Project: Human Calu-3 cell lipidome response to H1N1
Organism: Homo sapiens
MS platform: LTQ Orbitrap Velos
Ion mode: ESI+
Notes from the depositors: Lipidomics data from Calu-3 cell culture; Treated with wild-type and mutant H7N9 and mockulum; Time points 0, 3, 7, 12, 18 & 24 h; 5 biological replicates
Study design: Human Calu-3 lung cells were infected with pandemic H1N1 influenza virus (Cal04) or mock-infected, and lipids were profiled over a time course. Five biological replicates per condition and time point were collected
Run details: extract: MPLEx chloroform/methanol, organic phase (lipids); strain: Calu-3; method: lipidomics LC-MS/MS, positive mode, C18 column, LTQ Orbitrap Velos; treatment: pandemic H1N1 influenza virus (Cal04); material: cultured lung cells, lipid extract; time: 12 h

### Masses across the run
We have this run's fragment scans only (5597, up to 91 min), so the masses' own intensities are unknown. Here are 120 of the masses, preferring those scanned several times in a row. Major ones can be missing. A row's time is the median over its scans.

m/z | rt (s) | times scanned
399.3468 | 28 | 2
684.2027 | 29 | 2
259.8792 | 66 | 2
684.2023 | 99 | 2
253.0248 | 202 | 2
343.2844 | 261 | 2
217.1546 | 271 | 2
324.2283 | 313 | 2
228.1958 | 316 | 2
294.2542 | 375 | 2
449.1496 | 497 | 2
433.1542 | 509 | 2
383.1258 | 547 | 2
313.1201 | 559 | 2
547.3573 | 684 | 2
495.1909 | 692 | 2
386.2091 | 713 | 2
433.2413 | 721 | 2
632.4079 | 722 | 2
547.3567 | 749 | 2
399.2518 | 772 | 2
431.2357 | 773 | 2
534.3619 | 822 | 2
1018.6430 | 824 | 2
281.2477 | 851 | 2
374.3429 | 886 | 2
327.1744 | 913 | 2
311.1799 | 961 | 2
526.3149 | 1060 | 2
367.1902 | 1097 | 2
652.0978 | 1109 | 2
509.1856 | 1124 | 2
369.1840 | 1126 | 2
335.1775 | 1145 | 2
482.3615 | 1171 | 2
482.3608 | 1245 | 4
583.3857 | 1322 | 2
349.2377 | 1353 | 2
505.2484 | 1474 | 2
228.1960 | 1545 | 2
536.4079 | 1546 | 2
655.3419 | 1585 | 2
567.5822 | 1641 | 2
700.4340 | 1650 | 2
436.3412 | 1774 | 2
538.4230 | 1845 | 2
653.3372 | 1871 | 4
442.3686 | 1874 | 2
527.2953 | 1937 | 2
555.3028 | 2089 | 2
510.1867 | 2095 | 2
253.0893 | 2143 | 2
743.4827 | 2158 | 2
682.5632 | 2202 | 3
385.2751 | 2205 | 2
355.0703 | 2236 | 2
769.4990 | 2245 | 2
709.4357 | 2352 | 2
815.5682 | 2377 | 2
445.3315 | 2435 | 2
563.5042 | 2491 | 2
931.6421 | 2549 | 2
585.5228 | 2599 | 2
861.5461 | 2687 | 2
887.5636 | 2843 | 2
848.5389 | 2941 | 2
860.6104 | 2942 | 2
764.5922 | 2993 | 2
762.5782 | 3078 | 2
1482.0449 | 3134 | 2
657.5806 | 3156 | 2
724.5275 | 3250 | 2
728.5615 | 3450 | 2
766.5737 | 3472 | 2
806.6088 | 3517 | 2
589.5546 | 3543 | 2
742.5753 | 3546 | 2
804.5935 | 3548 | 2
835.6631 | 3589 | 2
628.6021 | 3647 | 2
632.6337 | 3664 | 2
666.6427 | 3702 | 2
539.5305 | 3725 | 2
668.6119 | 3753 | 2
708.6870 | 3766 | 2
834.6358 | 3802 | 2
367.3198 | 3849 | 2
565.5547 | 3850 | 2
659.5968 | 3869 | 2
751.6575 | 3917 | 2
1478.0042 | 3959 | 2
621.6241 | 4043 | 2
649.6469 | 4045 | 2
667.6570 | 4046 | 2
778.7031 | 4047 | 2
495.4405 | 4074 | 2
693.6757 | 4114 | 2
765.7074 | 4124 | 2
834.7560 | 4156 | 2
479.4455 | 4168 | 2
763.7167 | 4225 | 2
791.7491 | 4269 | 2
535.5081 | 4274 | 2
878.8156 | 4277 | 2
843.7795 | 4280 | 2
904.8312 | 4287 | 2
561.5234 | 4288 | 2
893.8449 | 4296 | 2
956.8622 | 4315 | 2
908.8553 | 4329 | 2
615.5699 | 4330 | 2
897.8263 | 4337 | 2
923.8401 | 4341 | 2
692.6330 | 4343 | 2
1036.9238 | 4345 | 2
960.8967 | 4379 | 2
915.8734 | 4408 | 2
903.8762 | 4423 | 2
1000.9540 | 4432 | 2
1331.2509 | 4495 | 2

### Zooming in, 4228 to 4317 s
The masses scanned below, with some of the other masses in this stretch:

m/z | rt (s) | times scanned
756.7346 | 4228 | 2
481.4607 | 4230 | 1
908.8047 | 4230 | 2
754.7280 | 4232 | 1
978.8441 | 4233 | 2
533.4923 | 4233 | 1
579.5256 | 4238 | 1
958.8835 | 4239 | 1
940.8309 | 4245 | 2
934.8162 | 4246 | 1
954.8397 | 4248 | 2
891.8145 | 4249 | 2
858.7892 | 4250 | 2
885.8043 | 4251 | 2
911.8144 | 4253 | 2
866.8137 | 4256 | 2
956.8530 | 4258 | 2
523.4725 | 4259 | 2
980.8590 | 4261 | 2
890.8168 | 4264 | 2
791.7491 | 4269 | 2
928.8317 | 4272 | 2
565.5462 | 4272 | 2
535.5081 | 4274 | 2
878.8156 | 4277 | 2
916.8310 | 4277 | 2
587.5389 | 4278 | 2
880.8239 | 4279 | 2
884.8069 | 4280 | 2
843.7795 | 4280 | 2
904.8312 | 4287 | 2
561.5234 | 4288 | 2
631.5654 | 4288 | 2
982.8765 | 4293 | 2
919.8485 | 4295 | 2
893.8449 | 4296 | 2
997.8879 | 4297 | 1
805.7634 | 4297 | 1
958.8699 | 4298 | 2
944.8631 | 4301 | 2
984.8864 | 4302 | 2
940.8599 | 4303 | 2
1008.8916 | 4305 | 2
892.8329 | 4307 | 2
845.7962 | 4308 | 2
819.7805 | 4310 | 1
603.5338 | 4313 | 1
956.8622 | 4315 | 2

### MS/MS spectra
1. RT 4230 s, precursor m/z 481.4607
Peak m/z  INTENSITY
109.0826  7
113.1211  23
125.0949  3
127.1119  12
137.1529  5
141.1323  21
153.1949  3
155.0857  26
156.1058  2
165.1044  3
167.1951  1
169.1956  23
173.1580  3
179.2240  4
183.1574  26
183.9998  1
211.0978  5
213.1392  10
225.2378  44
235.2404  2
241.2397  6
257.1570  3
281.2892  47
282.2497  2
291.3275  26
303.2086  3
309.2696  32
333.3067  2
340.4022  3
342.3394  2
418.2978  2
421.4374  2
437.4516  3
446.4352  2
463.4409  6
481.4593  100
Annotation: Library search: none. No formula scored well. Small ions: 169.1956 C12H25+, 155.0857 C12H11+, 127.1119 C8H15O+.

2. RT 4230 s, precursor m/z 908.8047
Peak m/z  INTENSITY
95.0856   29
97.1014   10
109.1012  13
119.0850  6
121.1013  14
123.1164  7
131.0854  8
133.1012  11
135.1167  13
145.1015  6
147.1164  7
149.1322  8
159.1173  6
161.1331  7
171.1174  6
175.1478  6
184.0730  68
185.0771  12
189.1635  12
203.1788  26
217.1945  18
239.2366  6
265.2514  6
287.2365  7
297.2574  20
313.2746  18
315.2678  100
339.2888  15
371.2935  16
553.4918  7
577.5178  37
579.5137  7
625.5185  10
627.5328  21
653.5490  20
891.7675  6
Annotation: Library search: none. No formula scored well. Small ions: 171.1174 C13H15+, 161.1331 C12H17+, 159.1173 C12H15+, 149.1322 C11H17+, 147.1164 C11H15+, 145.1015 C11H13+, 135.1167 C10H15+, 133.1012 C10H13+, 131.0854 C10H11+, 123.1164 C9H15+, 121.1013 C9H13+, 119.0850 C9H11+, 109.1012 C8H13+, 97.1014 C7H13+, 95.0856 C7H11+.

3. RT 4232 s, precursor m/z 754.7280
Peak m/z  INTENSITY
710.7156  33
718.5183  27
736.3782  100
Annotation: Tentative composition C47H96NO5+. This scan alone may not settle the call.

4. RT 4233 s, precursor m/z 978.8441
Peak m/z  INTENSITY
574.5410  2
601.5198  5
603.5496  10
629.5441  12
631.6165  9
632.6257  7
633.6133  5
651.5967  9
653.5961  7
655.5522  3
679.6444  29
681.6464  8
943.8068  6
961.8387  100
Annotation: Tentative composition C63H112NO6+.

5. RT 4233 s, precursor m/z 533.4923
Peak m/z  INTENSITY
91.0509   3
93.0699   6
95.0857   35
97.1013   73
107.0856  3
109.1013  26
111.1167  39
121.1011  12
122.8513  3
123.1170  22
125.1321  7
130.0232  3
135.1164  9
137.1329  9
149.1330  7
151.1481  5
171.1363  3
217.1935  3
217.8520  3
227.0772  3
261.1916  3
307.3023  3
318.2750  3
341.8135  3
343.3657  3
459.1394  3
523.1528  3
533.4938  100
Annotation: Tentative composition C35H65O3+.
Peak assignments:
- 533.4938 = C35H65O3+ (precursor)
- 151.1481 = C11H19+
- 149.1330 = C11H17+
- 137.1329 = C10H17+
- 135.1164 = C10H15+
- 125.1321 = C9H17+
- 123.1170 = C9H15+
- 121.1011 = C9H13+
- 111.1167 = C8H15+
- 109.1013 = C8H13+
- 107.0856 = C8H11+
- 97.1013 = C7H13+
- 95.0857 = C7H11+
- 93.0699 = C7H9+

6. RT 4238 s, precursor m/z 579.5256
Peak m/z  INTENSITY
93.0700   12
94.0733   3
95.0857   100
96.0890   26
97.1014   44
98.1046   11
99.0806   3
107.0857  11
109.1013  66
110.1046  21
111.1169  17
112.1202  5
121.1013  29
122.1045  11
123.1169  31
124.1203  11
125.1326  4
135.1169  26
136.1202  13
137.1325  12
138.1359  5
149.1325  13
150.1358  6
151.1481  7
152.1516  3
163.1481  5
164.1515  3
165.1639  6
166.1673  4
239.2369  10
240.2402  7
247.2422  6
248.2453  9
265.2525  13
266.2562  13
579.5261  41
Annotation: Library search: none. Candidate ion formulas, none certain: C39H67N2O+, score 0.10. Small ions: 165.1639 C12H21+, 163.1481 C12H19+, 151.1481 C11H19+, 149.1325 C11H17+, 137.1325 C10H17+, 135.1169 C10H15+, 123.1169 C9H15+, 121.1013 C9H13+, 111.1169 C8H15+, 109.1013 C8H13+, 107.0857 C8H11+, 97.1014 C7H13+, 95.0857 C7H11+, 93.0700 C7H9+.

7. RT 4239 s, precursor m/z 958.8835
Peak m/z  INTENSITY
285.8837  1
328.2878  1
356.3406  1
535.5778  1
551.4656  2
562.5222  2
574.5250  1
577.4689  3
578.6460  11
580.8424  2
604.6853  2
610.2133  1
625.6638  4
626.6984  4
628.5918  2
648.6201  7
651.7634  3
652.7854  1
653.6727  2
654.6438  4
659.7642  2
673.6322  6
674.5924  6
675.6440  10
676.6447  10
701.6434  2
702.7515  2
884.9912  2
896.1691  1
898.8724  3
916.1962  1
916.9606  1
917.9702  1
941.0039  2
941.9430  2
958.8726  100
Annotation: Tentative composition C61H116NO6+. This scan alone may not settle the call.

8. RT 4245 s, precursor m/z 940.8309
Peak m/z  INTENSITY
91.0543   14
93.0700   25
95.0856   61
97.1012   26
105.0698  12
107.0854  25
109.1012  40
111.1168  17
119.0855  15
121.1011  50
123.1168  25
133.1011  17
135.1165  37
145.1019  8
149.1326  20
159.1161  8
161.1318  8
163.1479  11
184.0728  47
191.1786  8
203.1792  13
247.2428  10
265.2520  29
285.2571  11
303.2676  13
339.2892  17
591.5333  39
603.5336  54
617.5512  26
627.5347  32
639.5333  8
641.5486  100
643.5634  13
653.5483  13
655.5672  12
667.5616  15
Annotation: triacylglycerol; TG 57:5; C60H106O6; [M+NH4]+.
Peak assignments:
- 655.5672 = C43H75O4+
- 653.5483 = C43H73O4+
- 643.5634 = C42H75O4+
- 641.5486 = C42H73O4+
- 639.5333 = C42H71O4+
- 627.5347 = C41H71O4+
- 617.5512 = C40H73O4+
- 603.5336 = C39H71O4+
- 591.5333 = C38H71O4+
- 339.2892 = C21H39O3+
- 303.2676 = C21H35O+
- 285.2571 = C21H33+
- 265.2520 = C18H33O+
- 247.2428 = C18H31+
- 203.1792 = C15H23+
- 191.1786 = C14H23+
- 163.1479 = C12H19+
- 161.1318 = C12H17+
- 159.1161 = C12H15+
- 149.1326 = C11H17+
- 145.1019 = C11H13+
- 135.1165 = C10H15+
- 133.1011 = C10H13+
- 123.1168 = C9H15+
- 121.1011 = C9H13+
- 119.0855 = C9H11+
- 111.1168 = C8H15+
- 109.1012 = C8H13+
- 107.0854 = C8H11+
- 105.0698 = C8H9+
- 97.1012 = C7H13+
- 95.0856 = C7H11+
- 93.0700 = C7H9+
- 91.0543 = C7H7+

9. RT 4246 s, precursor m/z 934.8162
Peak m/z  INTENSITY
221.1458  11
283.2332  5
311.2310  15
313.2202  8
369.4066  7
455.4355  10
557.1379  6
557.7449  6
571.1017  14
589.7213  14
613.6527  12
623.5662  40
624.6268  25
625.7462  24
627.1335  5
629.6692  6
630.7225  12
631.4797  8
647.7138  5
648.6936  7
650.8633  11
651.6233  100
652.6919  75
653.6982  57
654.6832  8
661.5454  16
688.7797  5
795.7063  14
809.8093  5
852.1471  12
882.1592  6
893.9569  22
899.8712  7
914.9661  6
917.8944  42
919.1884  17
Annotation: Tentative composition C61H108NO5+. This scan alone may not settle the call.

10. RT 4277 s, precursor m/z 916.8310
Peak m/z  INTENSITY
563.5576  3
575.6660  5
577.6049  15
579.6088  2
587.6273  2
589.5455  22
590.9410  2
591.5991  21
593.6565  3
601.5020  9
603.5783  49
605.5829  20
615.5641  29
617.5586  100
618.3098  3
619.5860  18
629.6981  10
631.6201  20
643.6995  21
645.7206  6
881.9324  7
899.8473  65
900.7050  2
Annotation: Tentative composition C58H110NO6+.

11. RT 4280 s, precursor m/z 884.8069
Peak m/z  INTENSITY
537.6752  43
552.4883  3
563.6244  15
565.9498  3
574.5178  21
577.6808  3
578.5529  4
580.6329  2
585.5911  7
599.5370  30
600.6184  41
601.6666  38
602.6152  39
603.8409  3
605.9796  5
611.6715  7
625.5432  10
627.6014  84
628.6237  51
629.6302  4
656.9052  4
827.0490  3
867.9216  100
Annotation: Tentative composition C57H106NO5+. This scan alone may not settle the call.

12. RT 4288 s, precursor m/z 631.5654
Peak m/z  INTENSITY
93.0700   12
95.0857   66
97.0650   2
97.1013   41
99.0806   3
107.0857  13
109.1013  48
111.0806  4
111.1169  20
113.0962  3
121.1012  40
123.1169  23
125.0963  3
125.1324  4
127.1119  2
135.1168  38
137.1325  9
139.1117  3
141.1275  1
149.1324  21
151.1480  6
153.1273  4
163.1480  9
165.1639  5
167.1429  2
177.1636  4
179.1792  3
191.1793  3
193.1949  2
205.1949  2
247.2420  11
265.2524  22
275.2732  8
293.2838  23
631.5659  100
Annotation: The ion is C41H75O4+. Class: Glycerolipids.
Peak assignments:
- 631.5659 = C41H75O4+ (precursor)
- 293.2838 = C20H37O+
- 275.2732 = C20H35+
- 265.2524 = C18H33O+
- 247.2420 = C18H31+
- 191.1793 = C14H23+
- 179.1792 = C13H23+
- 177.1636 = C13H21+
- 165.1639 = C12H21+
- 163.1480 = C12H19+
- 153.1273 = C10H17O+
- 151.1480 = C11H19+
- 149.1324 = C11H17+
- 139.1117 = C9H15O+
- 137.1325 = C10H17+
- 135.1168 = C10H15+
- 125.1324 = C9H17+
- 125.0963 = C8H13O+
- 123.1169 = C9H15+
- 121.1012 = C9H13+
- 113.0962 = C7H13O+
- 111.1169 = C8H15+
- 111.0806 = C7H11O+
- 109.1013 = C8H13+
- 107.0857 = C8H11+
- 99.0806 = C6H11O+
- 97.1013 = C7H13+
- 95.0857 = C7H11+
- 93.0700 = C7H9+

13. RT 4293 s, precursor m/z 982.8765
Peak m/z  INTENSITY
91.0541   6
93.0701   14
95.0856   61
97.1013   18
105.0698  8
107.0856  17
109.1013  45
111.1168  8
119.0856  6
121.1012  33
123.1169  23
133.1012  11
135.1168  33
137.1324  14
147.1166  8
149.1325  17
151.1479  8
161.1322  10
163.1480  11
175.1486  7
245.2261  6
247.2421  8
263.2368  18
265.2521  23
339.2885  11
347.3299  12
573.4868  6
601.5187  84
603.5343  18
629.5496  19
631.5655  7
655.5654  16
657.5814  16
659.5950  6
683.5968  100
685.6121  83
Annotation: [M+NH4]+ of TG 60:5, C63H112O6 (rule-based lipid annotation). Only the total of carbons and double bonds is known.
Peak assignments:
- 685.6121 = C45H81O4+
- 683.5968 = C45H79O4+
- 659.5950 = C43H79O4+
- 657.5814 = C43H77O4+
- 655.5654 = C43H75O4+
- 631.5655 = C41H75O4+
- 629.5496 = C41H73O4+
- 603.5343 = C39H71O4+
- 601.5187 = C39H69O4+
- 573.4868 = C37H65O4+
- 347.3299 = C24H43O+
- 339.2885 = C21H39O3+
- 265.2521 = C18H33O+
- 263.2368 = C18H31O+
- 247.2421 = C18H31+
- 245.2261 = C18H29+
- 175.1486 = C13H19+
- 163.1480 = C12H19+
- 161.1322 = C12H17+
- 151.1479 = C11H19+
- 149.1325 = C11H17+
- 147.1166 = C11H15+
- 137.1324 = C10H17+
- 135.1168 = C10H15+
- 133.1012 = C10H13+
- 123.1169 = C9H15+
- 121.1012 = C9H13+
- 119.0856 = C9H11+
- 111.1168 = C8H15+
- 109.1013 = C8H13+
- 107.0856 = C8H11+
- 105.0698 = C8H9+
- 97.1013 = C7H13+
- 95.0856 = C7H11+
- 93.0701 = C7H9+
- 91.0541 = C7H7+

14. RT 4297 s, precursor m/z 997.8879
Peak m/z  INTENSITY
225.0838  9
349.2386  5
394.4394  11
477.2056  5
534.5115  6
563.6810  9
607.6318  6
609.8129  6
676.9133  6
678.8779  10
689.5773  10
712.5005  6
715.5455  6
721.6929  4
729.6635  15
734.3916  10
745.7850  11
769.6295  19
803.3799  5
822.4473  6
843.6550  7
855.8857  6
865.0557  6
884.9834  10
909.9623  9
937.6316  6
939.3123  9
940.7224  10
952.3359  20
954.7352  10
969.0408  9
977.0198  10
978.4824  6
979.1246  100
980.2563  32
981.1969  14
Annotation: Tentative composition C63H117N2O6+. Another ion of the same compound would help confirm this.

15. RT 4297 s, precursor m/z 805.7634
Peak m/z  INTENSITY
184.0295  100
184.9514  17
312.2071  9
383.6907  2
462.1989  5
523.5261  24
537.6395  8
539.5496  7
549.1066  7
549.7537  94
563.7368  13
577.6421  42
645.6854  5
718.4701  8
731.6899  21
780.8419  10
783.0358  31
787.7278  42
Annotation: Tentative composition C52H101O5+. Another ion of the same compound would help confirm this.

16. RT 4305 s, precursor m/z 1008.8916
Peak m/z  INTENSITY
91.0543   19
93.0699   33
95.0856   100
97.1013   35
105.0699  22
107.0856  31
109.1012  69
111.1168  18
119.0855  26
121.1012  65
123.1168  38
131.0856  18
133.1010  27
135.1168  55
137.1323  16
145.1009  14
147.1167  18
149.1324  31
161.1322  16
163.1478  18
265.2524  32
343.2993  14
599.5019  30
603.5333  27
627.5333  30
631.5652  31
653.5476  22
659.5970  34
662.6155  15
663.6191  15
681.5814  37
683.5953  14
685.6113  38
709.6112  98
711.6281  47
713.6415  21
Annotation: [M+NH4]+ of TG 62:6, C65H114O6 (rule-based lipid annotation).
Peak assignments:
- 713.6415 = C47H85O4+
- 711.6281 = C47H83O4+
- 709.6112 = C47H81O4+
- 685.6113 = C45H81O4+
- 683.5953 = C45H79O4+
- 681.5814 = C45H77O4+
- 659.5970 = C43H79O4+
- 653.5476 = C43H73O4+
- 631.5652 = C41H75O4+
- 627.5333 = C41H71O4+
- 603.5333 = C39H71O4+
- 599.5019 = C39H67O4+
- 343.2993 = C24H39O+
- 265.2524 = C18H33O+
- 163.1478 = C12H19+
- 161.1322 = C12H17+
- 149.1324 = C11H17+
- 147.1167 = C11H15+
- 145.1009 = C11H13+
- 137.1323 = C10H17+
- 135.1168 = C10H15+
- 133.1010 = C10H13+
- 131.0856 = C10H11+
- 123.1168 = C9H15+
- 121.1012 = C9H13+
- 119.0855 = C9H11+
- 111.1168 = C8H15+
- 109.1012 = C8H13+
- 107.0856 = C8H11+
- 105.0699 = C8H9+
- 97.1013 = C7H13+
- 95.0856 = C7H11+
- 93.0699 = C7H9+
- 91.0543 = C7H7+

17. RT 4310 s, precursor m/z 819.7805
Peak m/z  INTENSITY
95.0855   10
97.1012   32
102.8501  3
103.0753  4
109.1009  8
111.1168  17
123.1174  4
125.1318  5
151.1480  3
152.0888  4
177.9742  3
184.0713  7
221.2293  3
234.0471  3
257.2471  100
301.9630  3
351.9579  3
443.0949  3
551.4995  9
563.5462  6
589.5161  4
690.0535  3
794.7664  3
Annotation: Likely formula C53H102O5 ([M+H]+, ion C53H103O5+). Class: Glycerolipids.
Peak assignments:
- 257.2471 = C16H33O2+
- 125.1318 = C9H17+
- 123.1174 = C9H15+
- 111.1168 = C8H15+
- 109.1009 = C8H13+
- 103.0753 = C5H11O2+
- 97.1012 = C7H13+
- 95.0855 = C7H11+

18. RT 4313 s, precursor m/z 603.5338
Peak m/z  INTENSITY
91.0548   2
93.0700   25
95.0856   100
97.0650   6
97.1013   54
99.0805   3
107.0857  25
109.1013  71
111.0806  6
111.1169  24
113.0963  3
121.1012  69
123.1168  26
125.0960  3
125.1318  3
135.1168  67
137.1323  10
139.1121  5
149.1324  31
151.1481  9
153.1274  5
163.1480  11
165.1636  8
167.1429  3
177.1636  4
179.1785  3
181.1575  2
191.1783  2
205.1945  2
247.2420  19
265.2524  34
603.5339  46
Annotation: Likely formula C39H72O5 ([M+H-H2O]+, ion C39H71O4+). Class: Glycerolipids.
Peak assignments:
- 603.5339 = C39H71O4+ (precursor)
- 265.2524 = C18H33O+
- 247.2420 = C18H31+
- 165.1636 = C12H21+
- 163.1480 = C12H19+
- 153.1274 = C10H17O+
- 151.1481 = C11H19+
- 149.1324 = C11H17+
- 139.1121 = C9H15O+
- 137.1323 = C10H17+
- 135.1168 = C10H15+
- 123.1168 = C9H15+
- 121.1012 = C9H13+
- 111.1169 = C8H15+
- 111.0806 = C7H11O+
- 109.1013 = C8H13+
- 107.0857 = C8H11+
- 97.1013 = C7H13+
- 97.0650 = C6H9O+
- 95.0856 = C7H11+
- 93.0700 = C7H9+

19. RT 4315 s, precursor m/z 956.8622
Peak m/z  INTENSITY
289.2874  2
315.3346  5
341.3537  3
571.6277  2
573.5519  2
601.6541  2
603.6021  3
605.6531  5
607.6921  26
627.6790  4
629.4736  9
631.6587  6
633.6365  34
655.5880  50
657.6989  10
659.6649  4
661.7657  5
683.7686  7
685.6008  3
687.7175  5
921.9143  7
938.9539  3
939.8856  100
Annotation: Tentative composition C61H114NO6+.

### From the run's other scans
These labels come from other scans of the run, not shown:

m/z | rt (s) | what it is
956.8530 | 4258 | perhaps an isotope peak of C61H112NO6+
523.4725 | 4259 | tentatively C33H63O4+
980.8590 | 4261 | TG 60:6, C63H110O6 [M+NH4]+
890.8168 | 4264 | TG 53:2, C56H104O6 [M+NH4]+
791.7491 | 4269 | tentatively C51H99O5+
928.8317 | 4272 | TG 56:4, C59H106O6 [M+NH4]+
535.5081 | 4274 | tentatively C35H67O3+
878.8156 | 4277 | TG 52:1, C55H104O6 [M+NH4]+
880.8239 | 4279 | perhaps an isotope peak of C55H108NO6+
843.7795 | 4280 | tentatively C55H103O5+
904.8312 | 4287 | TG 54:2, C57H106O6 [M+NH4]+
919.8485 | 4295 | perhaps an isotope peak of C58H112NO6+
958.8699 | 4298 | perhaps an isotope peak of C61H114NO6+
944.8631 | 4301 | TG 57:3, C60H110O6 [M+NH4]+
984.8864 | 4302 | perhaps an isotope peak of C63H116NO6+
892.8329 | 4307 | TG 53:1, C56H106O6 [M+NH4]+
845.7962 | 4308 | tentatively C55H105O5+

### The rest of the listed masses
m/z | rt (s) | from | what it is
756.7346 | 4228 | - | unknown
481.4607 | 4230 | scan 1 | unknown
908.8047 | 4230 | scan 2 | unknown
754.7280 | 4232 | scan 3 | tentatively C47H96NO5+
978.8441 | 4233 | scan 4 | tentatively C63H112NO6+
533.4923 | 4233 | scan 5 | tentatively C35H65O3+
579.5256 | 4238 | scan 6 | unknown
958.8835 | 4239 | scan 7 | tentatively C61H116NO6+
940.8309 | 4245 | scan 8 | TG 57:5, C60H106O6 [M+NH4]+
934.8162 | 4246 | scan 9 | tentatively C61H108NO5+
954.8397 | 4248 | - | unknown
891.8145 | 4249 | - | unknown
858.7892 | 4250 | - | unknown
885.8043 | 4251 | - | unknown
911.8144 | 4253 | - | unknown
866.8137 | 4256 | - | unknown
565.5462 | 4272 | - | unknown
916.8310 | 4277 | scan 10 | tentatively C58H110NO6+
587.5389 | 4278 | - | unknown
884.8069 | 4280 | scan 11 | tentatively C57H106NO5+
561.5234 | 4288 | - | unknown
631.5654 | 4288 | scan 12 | C41H75O4+
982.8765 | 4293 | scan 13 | TG 60:5, C63H112O6 [M+NH4]+
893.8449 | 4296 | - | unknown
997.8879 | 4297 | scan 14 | tentatively C63H117N2O6+
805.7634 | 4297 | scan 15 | tentatively C52H101O5+
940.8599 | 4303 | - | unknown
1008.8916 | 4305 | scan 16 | TG 62:6, C65H114O6 [M+NH4]+
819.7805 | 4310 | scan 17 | probably C53H102O5 [M+H]+
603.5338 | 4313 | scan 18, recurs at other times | probably C39H72O5 [M+H-H2O]+ (perhaps background, or a peak's tail)
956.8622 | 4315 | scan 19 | tentatively C61H114NO6+